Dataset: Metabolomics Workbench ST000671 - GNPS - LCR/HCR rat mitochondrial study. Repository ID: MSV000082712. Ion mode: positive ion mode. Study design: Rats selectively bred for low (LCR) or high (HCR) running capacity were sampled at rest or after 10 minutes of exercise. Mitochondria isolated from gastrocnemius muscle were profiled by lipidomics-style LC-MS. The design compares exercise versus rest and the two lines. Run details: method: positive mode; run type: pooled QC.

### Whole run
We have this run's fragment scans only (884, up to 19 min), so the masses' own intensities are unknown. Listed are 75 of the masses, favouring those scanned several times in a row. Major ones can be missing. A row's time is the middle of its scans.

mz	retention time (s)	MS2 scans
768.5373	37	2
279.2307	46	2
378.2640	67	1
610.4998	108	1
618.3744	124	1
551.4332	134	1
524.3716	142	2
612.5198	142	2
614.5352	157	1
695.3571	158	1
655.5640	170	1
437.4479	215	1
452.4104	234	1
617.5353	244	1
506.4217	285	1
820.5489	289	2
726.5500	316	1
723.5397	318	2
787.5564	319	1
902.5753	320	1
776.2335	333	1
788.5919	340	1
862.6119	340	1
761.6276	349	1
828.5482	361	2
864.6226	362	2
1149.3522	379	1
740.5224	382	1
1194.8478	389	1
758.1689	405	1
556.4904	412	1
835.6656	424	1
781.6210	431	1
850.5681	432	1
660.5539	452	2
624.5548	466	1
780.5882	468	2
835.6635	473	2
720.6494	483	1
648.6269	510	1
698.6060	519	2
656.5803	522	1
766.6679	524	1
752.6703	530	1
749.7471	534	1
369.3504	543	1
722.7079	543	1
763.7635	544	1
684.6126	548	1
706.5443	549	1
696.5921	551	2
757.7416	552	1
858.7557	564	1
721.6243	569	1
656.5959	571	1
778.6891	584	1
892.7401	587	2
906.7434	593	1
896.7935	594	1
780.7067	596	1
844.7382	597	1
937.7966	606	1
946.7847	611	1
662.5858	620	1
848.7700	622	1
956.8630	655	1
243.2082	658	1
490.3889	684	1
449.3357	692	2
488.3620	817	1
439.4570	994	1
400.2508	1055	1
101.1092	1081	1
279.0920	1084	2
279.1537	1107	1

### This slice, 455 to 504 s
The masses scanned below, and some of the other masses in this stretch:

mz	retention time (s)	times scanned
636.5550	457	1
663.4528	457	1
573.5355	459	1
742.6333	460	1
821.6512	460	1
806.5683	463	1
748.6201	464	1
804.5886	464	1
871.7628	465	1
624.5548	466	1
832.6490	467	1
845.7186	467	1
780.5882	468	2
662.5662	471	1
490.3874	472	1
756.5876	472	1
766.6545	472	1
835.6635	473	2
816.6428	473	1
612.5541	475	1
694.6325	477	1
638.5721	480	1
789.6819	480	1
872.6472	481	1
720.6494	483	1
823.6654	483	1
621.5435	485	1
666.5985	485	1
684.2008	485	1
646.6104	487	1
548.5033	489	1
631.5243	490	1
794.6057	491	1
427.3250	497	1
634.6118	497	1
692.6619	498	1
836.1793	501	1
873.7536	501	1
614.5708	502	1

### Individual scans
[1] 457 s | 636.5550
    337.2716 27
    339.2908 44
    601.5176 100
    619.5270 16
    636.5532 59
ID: C39H74NO5+ fits the precursor's mass; [M+NH4]+ of C39H70O5. Structure not assigned.
Peak assignments: 339.2908 C21H39O3+; 601.5176 C39H69O4+ loss of H2O + NH3; 636.5532 C39H74NO5+ precursor

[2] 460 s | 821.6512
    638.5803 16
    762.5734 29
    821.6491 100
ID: The ion is C46H91N2NaO6P+.

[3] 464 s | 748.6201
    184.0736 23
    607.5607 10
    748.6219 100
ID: C42H87NO7P+; most likely C42H86NO7P as [M+H]+. No structure assigned. Class: Glycerophospholipids.
Peak assignments: 184.0736 C5H15NO4P+; 748.6219 C42H87NO7P+ precursor

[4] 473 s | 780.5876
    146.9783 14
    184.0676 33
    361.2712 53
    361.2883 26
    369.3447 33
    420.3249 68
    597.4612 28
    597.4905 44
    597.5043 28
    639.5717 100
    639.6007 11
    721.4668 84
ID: Tentative composition C45H83NO7P+. Class: Glycerophospholipids.
Peak assignments: 420.3249 C22H47NO4P+; 639.5717 C43H75O3+ loss of C2H8NO4P

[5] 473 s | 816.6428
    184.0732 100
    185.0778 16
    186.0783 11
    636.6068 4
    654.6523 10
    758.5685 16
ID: phosphatidylcholine; PC 38:1; C46H90NO8P; [M+H]+.
Peak assignments: 184.0732 C5H15NO4P+; 758.5685 C42H81NO8P+ loss of C4H10

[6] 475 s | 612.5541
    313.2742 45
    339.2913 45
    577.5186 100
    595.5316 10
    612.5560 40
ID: Level 3: DG 16:0_18:1 | C37H70O5 | [M+NH4]+.
Peak assignments: 313.2742 C19H37O3+; 339.2913 C21H39O3+; 577.5186 C37H69O4+ loss of H2O + NH3; 595.5316 C37H71O5+ loss of NH3; 612.5560 C37H74NO5+ precursor

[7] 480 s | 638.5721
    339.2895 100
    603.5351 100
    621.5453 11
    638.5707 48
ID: [M+NH4]+ of DG 18:1_18:1, C39H72O5 (rule-based lipid annotation).
Peak assignments: 339.2895 C21H39O3+; 603.5351 C39H71O4+ loss of H2O + NH3; 621.5453 C39H73O5+ loss of NH3; 638.5707 C39H76NO5+ precursor

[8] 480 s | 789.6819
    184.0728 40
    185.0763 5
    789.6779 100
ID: [M+H]+ of SM 40:0;O2, C45H93N2O6P (rule-based lipid annotation).

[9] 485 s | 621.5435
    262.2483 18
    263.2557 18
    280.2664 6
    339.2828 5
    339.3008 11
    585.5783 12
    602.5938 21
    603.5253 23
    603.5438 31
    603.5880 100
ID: Appears at about the same time as scan 7, and together they fit one molecule, C39H72O5, as [M+NH4]+ there and [M+H]+ here. That would make the ion C39H73O5+.

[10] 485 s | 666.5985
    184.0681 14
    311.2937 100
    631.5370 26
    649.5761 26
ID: Tentative composition C41H80NO5+. This scan alone may not settle the call.

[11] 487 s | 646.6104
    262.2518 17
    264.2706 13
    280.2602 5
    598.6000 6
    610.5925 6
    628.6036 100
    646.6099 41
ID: C42H80NO3+; most likely C42H79NO3 as [M+H]+. No structure assigned. Class: Sphingolipids.
Peak assignments: 264.2706 C18H34N+; 610.5925 C42H76NO+ loss of 2 H2O; 628.6036 C42H78NO2+ loss of H2O; 646.6099 C42H80NO3+ precursor

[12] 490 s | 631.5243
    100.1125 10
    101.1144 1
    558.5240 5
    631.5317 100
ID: The ion is C38H72NaO5+. Another ion of the same compound would help confirm this.

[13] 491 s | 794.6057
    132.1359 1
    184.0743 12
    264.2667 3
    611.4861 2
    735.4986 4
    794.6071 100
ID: ether phosphatidylcholine; PC O-38:5; C46H84NO7P; [M+H]+.
Peak assignments: 184.0743 C5H15NO4P+; 611.4861 C36H68O5P+ loss of C10H17NO2; 794.6071 C46H85NO7P+ precursor

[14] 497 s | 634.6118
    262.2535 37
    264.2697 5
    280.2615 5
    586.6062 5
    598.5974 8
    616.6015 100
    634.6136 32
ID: C41H80NO3+; most likely C41H79NO3 as [M+H]+. No structure assigned.
Peak assignments: 262.2535 C18H32N+; 264.2697 C18H34N+; 598.5974 C41H76NO+ loss of 2 H2O; 616.6015 C41H78NO2+ loss of H2O; 634.6136 C41H80NO3+ precursor

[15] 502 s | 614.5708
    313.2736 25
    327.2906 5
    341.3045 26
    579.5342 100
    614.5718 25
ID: Fragments are those of a diacylglycerol. Mass fits DG 16:0_18:0, C37H72O5, as [M+NH4]+.
Peak assignments: 313.2736 C19H37O3+; 327.2906 C20H39O3+; 341.3045 C21H41O3+; 579.5342 C37H71O4+ loss of H2O + NH3; 614.5718 C37H76NO5+ precursor

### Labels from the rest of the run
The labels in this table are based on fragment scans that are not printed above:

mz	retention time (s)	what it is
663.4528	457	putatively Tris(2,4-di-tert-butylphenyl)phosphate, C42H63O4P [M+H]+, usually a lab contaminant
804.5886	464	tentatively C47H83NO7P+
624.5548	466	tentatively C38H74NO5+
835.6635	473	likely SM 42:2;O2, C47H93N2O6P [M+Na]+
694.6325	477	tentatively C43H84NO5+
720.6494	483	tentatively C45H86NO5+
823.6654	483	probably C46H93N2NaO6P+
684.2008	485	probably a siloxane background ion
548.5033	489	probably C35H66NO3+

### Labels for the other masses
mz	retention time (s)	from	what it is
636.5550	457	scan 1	probably C39H70O5 [M+NH4]+
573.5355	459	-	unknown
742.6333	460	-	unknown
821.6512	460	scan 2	probably C46H91N2NaO6P+
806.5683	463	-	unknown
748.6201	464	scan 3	probably C42H86NO7P [M+H]+
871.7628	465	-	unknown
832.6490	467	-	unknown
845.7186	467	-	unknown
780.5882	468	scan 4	tentatively C45H83NO7P+
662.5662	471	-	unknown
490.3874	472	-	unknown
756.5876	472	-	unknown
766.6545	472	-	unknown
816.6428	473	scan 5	PC 38:1, C46H90NO8P [M+H]+
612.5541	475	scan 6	DG 16:0_18:1, C37H70O5 [M+NH4]+
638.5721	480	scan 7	DG 18:1_18:1, C39H72O5 [M+NH4]+
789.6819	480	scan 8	SM 40:0;O2, C45H93N2O6P [M+H]+
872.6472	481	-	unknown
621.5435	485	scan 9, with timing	probably [M+H]+ of the molecule that gives 638.5721 (DG 18:1_18:1)
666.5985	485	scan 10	tentatively C41H80NO5+
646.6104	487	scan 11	probably C42H79NO3 [M+H]+
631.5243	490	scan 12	probably C38H72NaO5+
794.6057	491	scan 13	PC O-38:5, C46H84NO7P [M+H]+
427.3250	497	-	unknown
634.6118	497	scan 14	probably C41H79NO3 [M+H]+
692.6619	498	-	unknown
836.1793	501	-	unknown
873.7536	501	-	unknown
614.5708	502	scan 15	DG 16:0_18:0, C37H72O5 [M+NH4]+

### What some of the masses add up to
- At 480 s, 2 masses probably come from one molecule, DG 18:1_18:1 (C39H72O5): 638.5721 [M+NH4]+ and 621.5435 [M+H]+.